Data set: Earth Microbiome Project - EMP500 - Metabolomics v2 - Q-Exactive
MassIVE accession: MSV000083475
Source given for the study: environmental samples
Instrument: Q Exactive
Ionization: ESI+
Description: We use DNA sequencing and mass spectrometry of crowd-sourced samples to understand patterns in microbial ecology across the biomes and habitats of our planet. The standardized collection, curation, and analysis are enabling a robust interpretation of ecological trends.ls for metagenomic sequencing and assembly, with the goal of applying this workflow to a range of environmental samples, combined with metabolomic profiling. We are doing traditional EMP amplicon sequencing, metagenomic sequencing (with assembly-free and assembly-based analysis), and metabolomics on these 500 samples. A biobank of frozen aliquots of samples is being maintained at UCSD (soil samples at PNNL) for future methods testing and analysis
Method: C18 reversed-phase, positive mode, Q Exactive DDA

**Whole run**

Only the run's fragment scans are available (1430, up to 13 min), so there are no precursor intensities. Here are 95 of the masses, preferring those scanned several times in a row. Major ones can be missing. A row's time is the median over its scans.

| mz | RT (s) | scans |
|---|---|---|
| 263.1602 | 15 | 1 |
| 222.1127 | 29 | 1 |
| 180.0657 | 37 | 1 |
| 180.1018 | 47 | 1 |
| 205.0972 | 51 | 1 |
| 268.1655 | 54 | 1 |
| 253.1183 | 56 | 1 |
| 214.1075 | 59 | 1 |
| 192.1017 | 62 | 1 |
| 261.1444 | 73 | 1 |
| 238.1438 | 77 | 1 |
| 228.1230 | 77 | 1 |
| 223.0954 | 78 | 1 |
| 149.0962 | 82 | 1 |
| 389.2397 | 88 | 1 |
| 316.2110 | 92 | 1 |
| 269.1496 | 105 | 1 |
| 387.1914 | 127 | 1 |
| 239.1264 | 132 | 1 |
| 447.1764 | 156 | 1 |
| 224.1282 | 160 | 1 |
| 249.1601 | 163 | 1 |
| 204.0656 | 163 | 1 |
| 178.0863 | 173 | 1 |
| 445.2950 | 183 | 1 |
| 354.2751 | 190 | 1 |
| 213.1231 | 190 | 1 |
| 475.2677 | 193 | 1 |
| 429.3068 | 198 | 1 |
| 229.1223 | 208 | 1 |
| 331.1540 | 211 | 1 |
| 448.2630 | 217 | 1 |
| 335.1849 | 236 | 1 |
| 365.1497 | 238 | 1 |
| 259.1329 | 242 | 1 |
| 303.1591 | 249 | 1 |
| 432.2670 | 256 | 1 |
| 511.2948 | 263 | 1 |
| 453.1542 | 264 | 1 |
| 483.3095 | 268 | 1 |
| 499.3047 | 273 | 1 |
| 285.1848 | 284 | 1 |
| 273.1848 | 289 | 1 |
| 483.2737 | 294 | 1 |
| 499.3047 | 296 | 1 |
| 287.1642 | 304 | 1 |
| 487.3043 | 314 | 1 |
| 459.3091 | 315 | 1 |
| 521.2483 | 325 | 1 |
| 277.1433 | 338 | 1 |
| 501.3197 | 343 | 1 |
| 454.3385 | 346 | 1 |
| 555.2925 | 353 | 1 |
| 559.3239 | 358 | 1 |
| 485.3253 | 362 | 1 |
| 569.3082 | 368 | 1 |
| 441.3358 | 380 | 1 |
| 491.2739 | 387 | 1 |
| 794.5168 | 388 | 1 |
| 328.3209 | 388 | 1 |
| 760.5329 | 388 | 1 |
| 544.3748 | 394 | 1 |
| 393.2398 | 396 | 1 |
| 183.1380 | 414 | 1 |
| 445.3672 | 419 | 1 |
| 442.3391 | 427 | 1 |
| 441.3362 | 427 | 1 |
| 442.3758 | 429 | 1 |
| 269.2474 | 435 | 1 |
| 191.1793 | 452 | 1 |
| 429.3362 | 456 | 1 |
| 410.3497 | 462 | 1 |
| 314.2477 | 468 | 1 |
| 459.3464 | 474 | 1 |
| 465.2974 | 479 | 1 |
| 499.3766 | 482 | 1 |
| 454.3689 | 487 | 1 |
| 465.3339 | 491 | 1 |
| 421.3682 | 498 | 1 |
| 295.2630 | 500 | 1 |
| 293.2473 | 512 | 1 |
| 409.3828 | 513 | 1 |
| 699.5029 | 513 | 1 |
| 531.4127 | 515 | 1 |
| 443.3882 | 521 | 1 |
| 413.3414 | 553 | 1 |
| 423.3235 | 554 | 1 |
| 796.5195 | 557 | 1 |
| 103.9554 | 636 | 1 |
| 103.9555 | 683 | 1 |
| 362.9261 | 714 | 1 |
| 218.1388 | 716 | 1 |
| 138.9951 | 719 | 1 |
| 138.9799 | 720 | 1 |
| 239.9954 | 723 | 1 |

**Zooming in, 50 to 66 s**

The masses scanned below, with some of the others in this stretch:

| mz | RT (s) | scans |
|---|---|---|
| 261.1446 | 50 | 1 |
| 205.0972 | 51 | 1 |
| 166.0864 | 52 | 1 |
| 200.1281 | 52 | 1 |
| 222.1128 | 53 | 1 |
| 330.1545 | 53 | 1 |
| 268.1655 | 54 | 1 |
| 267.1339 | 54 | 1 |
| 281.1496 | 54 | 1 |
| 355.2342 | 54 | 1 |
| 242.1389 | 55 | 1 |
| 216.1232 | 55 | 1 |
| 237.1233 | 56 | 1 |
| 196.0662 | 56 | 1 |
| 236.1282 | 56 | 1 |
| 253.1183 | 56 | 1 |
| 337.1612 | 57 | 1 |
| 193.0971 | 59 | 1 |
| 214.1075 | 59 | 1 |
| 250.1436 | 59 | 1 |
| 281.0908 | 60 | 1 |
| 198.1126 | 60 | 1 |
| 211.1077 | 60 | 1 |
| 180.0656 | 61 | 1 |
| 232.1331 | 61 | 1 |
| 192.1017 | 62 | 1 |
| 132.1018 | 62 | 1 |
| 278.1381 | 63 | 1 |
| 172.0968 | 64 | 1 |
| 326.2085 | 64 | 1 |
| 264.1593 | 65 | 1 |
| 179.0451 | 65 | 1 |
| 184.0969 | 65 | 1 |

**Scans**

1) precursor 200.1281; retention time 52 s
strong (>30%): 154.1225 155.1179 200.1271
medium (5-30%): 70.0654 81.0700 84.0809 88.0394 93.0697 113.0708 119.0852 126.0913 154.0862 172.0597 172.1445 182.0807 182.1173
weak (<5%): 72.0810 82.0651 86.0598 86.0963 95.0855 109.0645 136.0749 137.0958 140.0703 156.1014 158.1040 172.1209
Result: Composition C10H18NO3+; not identified further. Likely class: Carboxylic acids and derivatives.
Peaks: 70.0654 C4H8N+; 72.0810 C4H10N+; 81.0700 C6H9+; 82.0651 C5H8N+; 84.0809 C5H10N+; 86.0598 C4H8NO+; 86.0963 C5H12N+; 88.0394 C3H6NO2+; 93.0697 C7H9+; 95.0855 C7H11+; 109.0645 C7H9O+ (loss of C3H9NO2); 119.0852 C9H11+; 126.0913 C7H12NO+ (loss of C3H6O2); 136.0749 C8H10NO+; 137.0958 C9H13O+ (loss of CH5NO2); 140.0703 C7H10NO2+ (loss of C3H8O); 154.0862 C8H12NO2+ (loss of C2H6O); 154.1225 C9H16NO+ (loss of CH2O2); 156.1014 C8H14NO2+ (loss of C2H4O); 182.1173 C10H16NO2+ (loss of H2O); 200.1271 C10H18NO3+ precursor

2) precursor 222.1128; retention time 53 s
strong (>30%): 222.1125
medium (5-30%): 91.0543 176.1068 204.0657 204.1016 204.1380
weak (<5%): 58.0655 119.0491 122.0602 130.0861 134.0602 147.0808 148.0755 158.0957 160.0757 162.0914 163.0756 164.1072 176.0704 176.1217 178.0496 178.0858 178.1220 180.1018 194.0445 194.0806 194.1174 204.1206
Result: Composition C12H16NO3+; not identified further.
Peaks: 58.0655 C3H8N+; 91.0543 C7H7+; 119.0491 C8H7O+; 122.0602 C7H8NO+; 130.0861 C6H12NO2+ (loss of C6H4O); 134.0602 C8H8NO+ (loss of C4H8O2); 147.0808 C10H11O+ (loss of C2H5NO2); 148.0755 C9H10NO+ (loss of C3H6O2); 158.0957 C11H12N+ (loss of CH2O2 + H2O); 160.0757 C10H10NO+ (loss of C2H6O2); 162.0914 C10H12NO+ (loss of C2H4O2); 163.0756 C10H11O2+ (loss of C2H5NO); 164.1072 C10H14NO+ (loss of C2H2O2); 176.0704 C10H10NO2+ (loss of C2H6O); 176.1068 C11H14NO+ (loss of CH2O2); 178.0496 C9H8NO3+ (loss of C3H8); 178.0858 C10H12NO2+ (loss of C2H4O); 178.1220 C11H16NO+ (loss of CO2); 180.1018 C10H14NO2+ (loss of C2H2O); 194.0806 C10H12NO3+ (loss of C2H4); 194.1174 C11H16NO2+ (loss of CO); 204.1016 C12H14NO2+ (loss of H2O); 222.1125 C12H16NO3+ precursor

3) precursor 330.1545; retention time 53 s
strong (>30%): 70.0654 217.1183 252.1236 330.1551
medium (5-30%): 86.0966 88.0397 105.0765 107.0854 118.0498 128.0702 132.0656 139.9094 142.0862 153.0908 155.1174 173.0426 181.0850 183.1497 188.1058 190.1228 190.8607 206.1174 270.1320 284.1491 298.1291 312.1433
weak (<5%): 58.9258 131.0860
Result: Ion formula probably C15H24NO7+.
Peaks: 70.0654 C4H8N+; 86.0966 C5H12N+; 88.0397 C3H6NO2+; 107.0854 C8H11+; 118.0498 C4H8NO3+; 128.0702 C6H10NO2+; 131.0860 C10H11+; 132.0656 C5H10NO3+; 142.0862 C7H12NO2+; 153.0908 C9H13O2+; 181.0850 C10H13O3+; 190.1228 C12H16NO+; 206.1174 C12H16NO2+; 252.1236 C13H18NO4+ (loss of C2H6O3); 284.1491 C14H22NO5+ (loss of CH2O2); 298.1291 C14H20NO6+ (loss of CH4O); 312.1433 C15H22NO6+ (loss of H2O); 330.1551 C15H24NO7+ precursor

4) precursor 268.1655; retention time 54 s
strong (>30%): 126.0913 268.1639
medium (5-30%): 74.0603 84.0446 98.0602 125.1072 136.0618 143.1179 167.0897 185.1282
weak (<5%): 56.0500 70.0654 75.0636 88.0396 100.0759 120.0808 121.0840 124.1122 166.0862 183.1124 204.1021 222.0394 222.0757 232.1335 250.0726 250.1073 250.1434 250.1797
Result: Ranked ion formulas (unconfirmed): C13H22N3O3+ 0.67. Under C13H22N3O3+: peaks explained: 185.1282 C9H17N2O2+, 143.1179 C7H15N2O+, 126.0913 C7H12NO+, 125.1072 C7H13N2+, 98.0602 C5H8NO+, 84.0446 C4H6NO+, 74.0603 C3H8NO+. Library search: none.

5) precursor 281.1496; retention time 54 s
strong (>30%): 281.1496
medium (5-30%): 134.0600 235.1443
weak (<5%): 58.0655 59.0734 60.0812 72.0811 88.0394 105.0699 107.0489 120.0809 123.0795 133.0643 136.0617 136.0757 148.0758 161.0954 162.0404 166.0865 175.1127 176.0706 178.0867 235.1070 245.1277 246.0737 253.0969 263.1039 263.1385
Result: Ion formula probably C14H21N2O4+. Likely class: Carboxylic acids and derivatives.
Peaks: 58.0655 C3H8N+; 60.0812 C3H10N+; 72.0811 C4H10N+; 88.0394 C3H6NO2+; 105.0699 C8H9+; 107.0489 C7H7O+; 120.0809 C8H10N+; 123.0795 C8H11O+; 133.0643 C9H9O+; 134.0600 C8H8NO+; 136.0757 C8H10NO+; 148.0758 C9H10NO+; 161.0954 C11H13O+; 166.0865 C9H12NO2+; 175.1127 C12H15O+; 176.0706 C10H10NO2+; 178.0867 C10H12NO2+; 235.1070 C12H15N2O3+ (loss of C2H6O); 235.1443 C13H19N2O2+ (loss of CH2O2); 245.1277 C14H17N2O2+ (loss of 2 H2O); 263.1385 C14H19N2O3+ (loss of H2O); 281.1496 C14H21N2O4+ precursor
Possible structures for C14H21N2O4 [M]+ (probability): C[N+](C)(C)CC(=O)NC(Cc1ccc(O)cc1)C(=O)O (0.19); none of these (0.81)

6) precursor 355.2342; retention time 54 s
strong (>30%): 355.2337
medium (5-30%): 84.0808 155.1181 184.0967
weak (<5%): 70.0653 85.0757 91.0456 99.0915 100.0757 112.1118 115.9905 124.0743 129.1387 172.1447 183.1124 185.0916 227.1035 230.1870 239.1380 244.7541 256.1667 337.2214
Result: Ion formula probably C17H31N4O4+.
Peaks: 70.0653 C4H8N+; 84.0808 C5H10N+; 85.0757 C4H9N2+; 99.0915 C5H11N2+; 100.0757 C5H10NO+; 112.1118 C7H14N+; 129.1387 C7H17N2+; 155.1181 C8H15N2O+; 172.1447 C8H18N3O+; 183.1124 C9H15N2O2+; 184.0967 C9H14NO3+; 185.0916 C8H13N2O3+; 227.1035 C10H15N2O4+; 230.1870 C11H24N3O2+; 355.2337 C17H31N4O4+ precursor

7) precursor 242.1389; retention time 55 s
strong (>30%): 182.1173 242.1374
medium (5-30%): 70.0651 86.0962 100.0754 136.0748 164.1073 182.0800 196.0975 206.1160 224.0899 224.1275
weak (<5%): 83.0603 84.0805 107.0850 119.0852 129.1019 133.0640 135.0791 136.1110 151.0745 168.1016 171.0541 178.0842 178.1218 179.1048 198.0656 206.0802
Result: Composition C12H20NO4+; not identified further.
Peaks: 70.0651 C4H8N+; 84.0805 C5H10N+; 86.0962 C5H12N+; 100.0754 C5H10NO+; 107.0850 C8H11+; 133.0640 C9H9O+; 136.0748 C8H10NO+; 164.1073 C10H14NO+ (loss of C2H6O3); 178.1218 C11H16NO+ (loss of CH2O2 + H2O); 182.1173 C10H16NO2+ (loss of C2H4O2); 196.0975 C10H14NO3+ (loss of C2H6O); 224.1275 C12H18NO3+ (loss of H2O); 242.1374 C12H20NO4+ precursor

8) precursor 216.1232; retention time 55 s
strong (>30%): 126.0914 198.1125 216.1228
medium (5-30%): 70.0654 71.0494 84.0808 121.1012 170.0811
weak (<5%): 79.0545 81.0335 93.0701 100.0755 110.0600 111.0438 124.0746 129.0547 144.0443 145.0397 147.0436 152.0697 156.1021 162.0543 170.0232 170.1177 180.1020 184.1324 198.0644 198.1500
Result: Composition C10H18NO4+; not identified further.
Peaks: 70.0654 C4H8N+; 71.0494 C4H7O+; 79.0545 C6H7+; 81.0335 C5H5O+; 84.0808 C5H10N+; 93.0701 C7H9+; 100.0755 C5H10NO+; 110.0600 C6H8NO+; 111.0438 C6H7O2+; 126.0914 C7H12NO+ (loss of C3H6O3); 129.0547 C6H9O3+ (loss of C4H9NO); 152.0697 C8H10NO2+; 156.1021 C8H14NO2+ (loss of C2H4O2); 170.0811 C8H12NO3+ (loss of C2H6O); 170.1177 C9H16NO2+ (loss of CH2O2); 180.1020 C10H14NO2+ (loss of 2 H2O); 198.1125 C10H16NO3+ (loss of H2O); 216.1228 C10H18NO4+ precursor

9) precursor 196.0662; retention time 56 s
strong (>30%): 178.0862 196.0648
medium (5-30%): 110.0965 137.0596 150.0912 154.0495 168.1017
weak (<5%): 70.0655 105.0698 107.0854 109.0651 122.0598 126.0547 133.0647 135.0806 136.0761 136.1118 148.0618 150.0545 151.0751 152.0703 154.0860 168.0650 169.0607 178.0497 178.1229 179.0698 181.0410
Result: Low-mass fragments fit 150.0912 C9H12NO+, 148.0618 C6H6N5+, 136.0761 C8H10NO+, 122.0598 C7H8NO+. Formula: undetermined. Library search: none.

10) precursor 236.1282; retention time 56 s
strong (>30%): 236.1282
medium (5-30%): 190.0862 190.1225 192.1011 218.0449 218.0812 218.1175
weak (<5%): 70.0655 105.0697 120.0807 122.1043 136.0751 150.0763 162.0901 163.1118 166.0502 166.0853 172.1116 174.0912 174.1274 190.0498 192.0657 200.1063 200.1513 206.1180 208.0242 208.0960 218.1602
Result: C13H18NO3+; most likely C13H17NO3 as [M+H]+. No structure assigned.
Peaks: 70.0655 C4H8N+; 105.0697 C8H9+; 120.0807 C8H10N+; 136.0751 C8H10NO+; 163.1118 C11H15O+ (loss of C2H3NO2); 166.0502 C8H8NO3+ (loss of C5H10); 166.0853 C9H12NO2+ (loss of C4H6O); 172.1116 C12H14N+ (loss of CH2O2 + H2O); 174.0912 C11H12NO+ (loss of C2H6O2); 174.1274 C12H16N+ (loss of CH2O3); 190.0862 C11H12NO2+ (loss of C2H6O); 190.1225 C12H16NO+ (loss of CH2O2); 192.0657 C10H10NO3+ (loss of C3H8); 192.1011 C11H14NO2+ (loss of C2H4O); 200.1063 C13H14NO+ (loss of 2 H2O); 206.1180 C12H16NO2+ (loss of CH2O); 208.0960 C11H14NO3+ (loss of C2H4); 218.1175 C13H16NO2+ (loss of H2O); 236.1282 C13H18NO3+ precursor
Possible structures for C13H17NO3 [M+H]+ (probability): Virosine B, O=C1C=C2CC3C(O)CC2(O1)C1CCCCN31 (0.07); O=C1C=C2CC(O)C3CC2(O1)C1CCCCN31 (0.06); Phe-C4:0, CCCC(=O)NC(Cc1ccccc1)C(=O)O (0.06); none of these (0.81)

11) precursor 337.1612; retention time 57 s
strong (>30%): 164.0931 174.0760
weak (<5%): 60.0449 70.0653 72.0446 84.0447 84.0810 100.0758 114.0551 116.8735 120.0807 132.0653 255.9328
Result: C14H21N6O4+; most likely C14H20N6O4 as [M+H]+. No structure assigned. Likely class: Purine nucleosides.
Peaks: 60.0449 C2H6NO+; 114.0551 C5H8NO2+; 132.0653 C5H10NO3+; 164.0931 C7H10N5+; 174.0760 C7H12NO4+
Possible structures for C14H20N6O4 [M+H]+ (probability): Puromycin E, CC(=O)NC1C(CO)OC(n2cnc3c(N(C)C)ncnc32)C1O (0.29); CN(C)c1ncnc2c1ncn2C1OC(CO)C(CC(N)=O)C1O (0.13); CC(=O)OC1C(N)C(CO)OC1n1cnc2c(N(C)C)ncnc21 (in silico) (0.05); none of these (0.53)

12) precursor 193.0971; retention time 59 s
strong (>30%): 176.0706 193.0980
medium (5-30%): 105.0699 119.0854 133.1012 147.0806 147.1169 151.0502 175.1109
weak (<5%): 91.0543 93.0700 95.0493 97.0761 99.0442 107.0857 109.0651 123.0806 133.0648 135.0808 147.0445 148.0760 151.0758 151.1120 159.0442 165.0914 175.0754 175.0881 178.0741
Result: Composition C10H13N2O2+; not identified further.
Peaks: 91.0543 C7H7+; 105.0699 C8H9+ (loss of C2H4N2O2); 119.0854 C9H11+ (loss of CH2N2O2); 151.0502 C7H7N2O2+ (loss of C3H6); 176.0706 C10H10NO2+ (loss of NH3); 193.0980 C10H13N2O2+ precursor

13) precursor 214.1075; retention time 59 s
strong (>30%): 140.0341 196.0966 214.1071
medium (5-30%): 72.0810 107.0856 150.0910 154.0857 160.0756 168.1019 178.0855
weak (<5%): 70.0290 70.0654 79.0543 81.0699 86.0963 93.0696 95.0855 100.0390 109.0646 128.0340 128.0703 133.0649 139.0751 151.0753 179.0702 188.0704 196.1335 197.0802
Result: C10H16NO4+; most likely C10H15NO4 as [M+H]+. No structure assigned.
Peaks: 70.0290 C3H4NO+; 70.0654 C4H8N+; 72.0810 C4H10N+; 79.0543 C6H7+; 81.0699 C6H9+; 86.0963 C5H12N+; 93.0696 C7H9+; 95.0855 C7H11+; 100.0390 C4H6NO2+; 107.0856 C8H11+; 109.0646 C7H9O+; 128.0340 C5H6NO3+ (loss of C5H10O); 128.0703 C6H10NO2+ (loss of C4H6O2); 133.0649 C9H9O+; 139.0751 C8H11O2+ (loss of C2H5NO2); 140.0341 C6H6NO3+ (loss of C4H10O); 150.0910 C9H12NO+ (loss of CH2O2 + H2O); 151.0753 C9H11O2+ (loss of CH5NO2); 154.0857 C8H12NO2+ (loss of C2H4O2); 160.0756 C10H10NO+ (loss of 3 H2O); 168.1019 C9H14NO2+ (loss of CH2O2); 178.0855 C10H12NO2+ (loss of 2 H2O); 179.0702 C10H11O3+ (loss of H2O + NH3); 196.0966 C10H14NO3+ (loss of H2O); 197.0802 C10H13O4+ (loss of NH3); 214.1071 C10H16NO4+ precursor

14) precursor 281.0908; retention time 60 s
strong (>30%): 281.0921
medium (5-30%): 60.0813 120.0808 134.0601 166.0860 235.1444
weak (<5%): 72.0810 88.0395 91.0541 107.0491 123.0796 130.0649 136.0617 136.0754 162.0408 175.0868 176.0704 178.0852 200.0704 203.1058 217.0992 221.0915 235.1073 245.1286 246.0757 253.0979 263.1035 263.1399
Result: Low-mass fragments fit 162.0408 C6H4N5O+, 136.0754 C8H10NO+, 136.0617 C5H6N5+, 130.0649 C9H8N+, 120.0808 C8H10N+, 107.0491 C7H7O+, 91.0541 C7H7+, 88.0395 C3H6NO2+, 72.0810 C4H10N+. Often a marker: 136.0617 (protonated adenine), 120.0808 (phenylalanine immonium); isomers are possible. Formula: undetermined. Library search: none.

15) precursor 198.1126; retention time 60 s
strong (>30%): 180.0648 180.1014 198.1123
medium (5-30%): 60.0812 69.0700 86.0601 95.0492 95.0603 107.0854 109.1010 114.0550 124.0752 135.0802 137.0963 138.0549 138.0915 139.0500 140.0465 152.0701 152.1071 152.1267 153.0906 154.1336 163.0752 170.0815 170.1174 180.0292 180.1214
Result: Composition C10H16NO3+; not identified further.
Peaks: 60.0812 C3H10N+; 69.0700 C5H9+; 86.0601 C4H8NO+; 95.0492 C6H7O+; 107.0854 C8H11+ (loss of C2H5NO3); 109.1010 C8H13+ (loss of C2H3NO3); 114.0550 C5H8NO2+ (loss of C5H8O); 124.0752 C7H10NO+ (loss of C3H6O2); 135.0802 C9H11O+ (loss of CH5NO2); 137.0963 C9H13O+ (loss of CH3NO2); 138.0549 C7H8NO2+ (loss of C3H8O); 138.0915 C8H12NO+ (loss of C2H4O2); 140.0465 C7H8O3+•; 152.0701 C8H10NO2+ (loss of C2H6O); 152.1071 C9H14NO+ (loss of CH2O2); 153.0906 C9H13O2+ (loss of CH3NO); 163.0752 C10H11O2+ (loss of H2O + NH3); 170.0815 C8H12NO3+ (loss of C2H4); 170.1174 C9H16NO2+ (loss of CO); 180.1014 C10H14NO2+ (loss of H2O); 198.1123 C10H16NO3+ precursor
Possible structures for C10H15NO3 [M+H]+ (probability): Ethylnorepinephrine, CCC(N)C(O)c1ccc(O)c(O)c1 (0.25); 8-amino-3,5-dimethyl-8-oxoocta-4,6-dienoic acid, CC(C=CC(N)=O)=CC(C)CC(=O)O (0.03); none of these (0.72)

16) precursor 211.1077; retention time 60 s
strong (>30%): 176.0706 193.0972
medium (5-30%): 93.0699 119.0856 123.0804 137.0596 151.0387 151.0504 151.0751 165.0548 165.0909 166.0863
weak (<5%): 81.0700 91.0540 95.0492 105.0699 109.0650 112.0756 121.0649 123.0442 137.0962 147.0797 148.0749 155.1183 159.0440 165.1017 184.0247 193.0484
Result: Composition C10H15N2O3+; not identified further.
Peaks: 93.0699 C7H9+; 109.0650 C7H9O+; 119.0856 C9H11+ (loss of CH4N2O3); 123.0804 C8H11O+ (loss of C2H4N2O2); 137.0596 C8H9O2+ (loss of C2H6N2O); 151.0387 C8H7O3+ (loss of C2H8N2); 151.0504 C7H7N2O2+ (loss of C3H8O); 151.0751 C9H11O2+ (loss of CH4N2O); 165.0548 C9H9O3+ (loss of CH6N2); 166.0863 C9H12NO2+ (loss of CH3NO); 176.0706 C10H10NO2+ (loss of H2O + NH3); 193.0972 C10H13N2O2+ (loss of H2O)

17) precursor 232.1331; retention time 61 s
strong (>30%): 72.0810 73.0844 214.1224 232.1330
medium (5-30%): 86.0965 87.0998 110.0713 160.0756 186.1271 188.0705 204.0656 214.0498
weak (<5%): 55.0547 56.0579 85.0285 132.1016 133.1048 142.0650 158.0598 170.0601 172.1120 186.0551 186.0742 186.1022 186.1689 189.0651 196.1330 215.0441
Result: Composition C14H18NO2+; not identified further.
Peaks: 55.0547 C4H7+; 72.0810 C4H10N+; 85.0285 C4H5O2+; 86.0965 C5H12N+; 142.0650 C10H8N+ (loss of C4H10O2); 160.0756 C10H10NO+ (loss of C4H8O); 172.1120 C12H14N+ (loss of C2H4O2); 186.1271 C13H16N+ (loss of CH2O2); 188.0705 C11H10NO2+ (loss of C3H8); 214.1224 C14H16NO+ (loss of H2O); 232.1330 C14H18NO2+ precursor

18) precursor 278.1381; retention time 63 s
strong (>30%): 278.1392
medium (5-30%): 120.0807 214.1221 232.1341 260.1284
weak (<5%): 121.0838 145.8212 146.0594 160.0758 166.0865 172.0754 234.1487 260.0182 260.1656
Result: C15H20NO4+; most likely C15H19NO4 as [M+H]+. No structure assigned.
Peaks: 120.0807 C8H10N+; 146.0594 C9H8NO+; 160.0758 C10H10NO+; 166.0865 C9H12NO2+; 172.0754 C11H10NO+; 214.1221 C14H16NO+ (loss of CH2O2 + H2O); 232.1341 C14H18NO2+ (loss of CH2O2); 234.1487 C14H20NO2+ (loss of CO2); 260.1284 C15H18NO3+ (loss of H2O); 278.1392 C15H20NO4+ precursor
Possible structures for C15H19NO4 [M+H]+ (probability): CC(C)CC(=O)C(=O)NC(Cc1ccccc1)C(=O)O (in silico) (0.17); none of these (0.83)

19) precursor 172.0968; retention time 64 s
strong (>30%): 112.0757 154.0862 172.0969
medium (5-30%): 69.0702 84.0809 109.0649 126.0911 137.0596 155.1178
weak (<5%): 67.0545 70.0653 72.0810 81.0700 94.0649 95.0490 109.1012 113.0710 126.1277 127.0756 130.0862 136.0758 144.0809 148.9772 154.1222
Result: C8H14NO3+; most likely C8H13NO3 as [M+H]+. No structure assigned.
Peaks: 69.0702 C5H9+; 84.0809 C5H10N+ (loss of C3H4O3); 109.0649 C7H9O+ (loss of CH5NO2); 112.0757 C6H10NO+ (loss of C2H4O2); 126.0911 C7H12NO+ (loss of CH2O2); 137.0596 C8H9O2+ (loss of H2O + NH3); 154.0862 C8H12NO2+ (loss of H2O); 172.0969 C8H14NO3+ precursor

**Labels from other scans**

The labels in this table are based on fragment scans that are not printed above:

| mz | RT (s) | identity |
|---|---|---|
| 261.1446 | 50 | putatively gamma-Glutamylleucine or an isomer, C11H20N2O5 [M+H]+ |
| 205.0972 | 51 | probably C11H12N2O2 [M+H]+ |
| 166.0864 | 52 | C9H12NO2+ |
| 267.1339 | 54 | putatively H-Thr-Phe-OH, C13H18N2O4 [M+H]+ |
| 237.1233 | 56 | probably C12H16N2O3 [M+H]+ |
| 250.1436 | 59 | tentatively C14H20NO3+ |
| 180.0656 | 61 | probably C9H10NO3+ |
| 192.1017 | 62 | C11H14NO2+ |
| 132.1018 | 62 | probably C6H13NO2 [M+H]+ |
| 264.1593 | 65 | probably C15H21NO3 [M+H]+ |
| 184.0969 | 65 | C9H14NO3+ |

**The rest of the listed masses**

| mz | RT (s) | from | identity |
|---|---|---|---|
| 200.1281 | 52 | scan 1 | C10H18NO3+ |
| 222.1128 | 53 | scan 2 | C12H16NO3+ |
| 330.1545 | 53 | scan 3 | tentatively C15H24NO7+ |
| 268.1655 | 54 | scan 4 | unassigned |
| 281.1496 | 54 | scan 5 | tentatively C14H21N2O4+ |
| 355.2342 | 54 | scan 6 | tentatively C17H31N4O4+ |
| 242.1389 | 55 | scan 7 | C12H20NO4+ |
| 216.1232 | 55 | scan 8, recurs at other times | C10H18NO4+ (perhaps background, or a peak's tail) |
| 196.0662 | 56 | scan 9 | unassigned |
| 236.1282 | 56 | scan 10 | probably C13H17NO3 [M+H]+ |
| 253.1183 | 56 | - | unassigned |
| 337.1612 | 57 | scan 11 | probably C14H20N6O4 [M+H]+ |
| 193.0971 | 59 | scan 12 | C10H13N2O2+ |
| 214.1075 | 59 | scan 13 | probably C10H15NO4 [M+H]+ |
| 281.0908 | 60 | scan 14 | unassigned |
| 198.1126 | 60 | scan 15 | C10H16NO3+ |
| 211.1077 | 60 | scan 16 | C10H15N2O3+ |
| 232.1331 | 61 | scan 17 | C14H18NO2+ |
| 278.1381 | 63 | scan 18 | probably C15H19NO4 [M+H]+ |
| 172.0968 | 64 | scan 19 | probably C8H13NO3 [M+H]+ |
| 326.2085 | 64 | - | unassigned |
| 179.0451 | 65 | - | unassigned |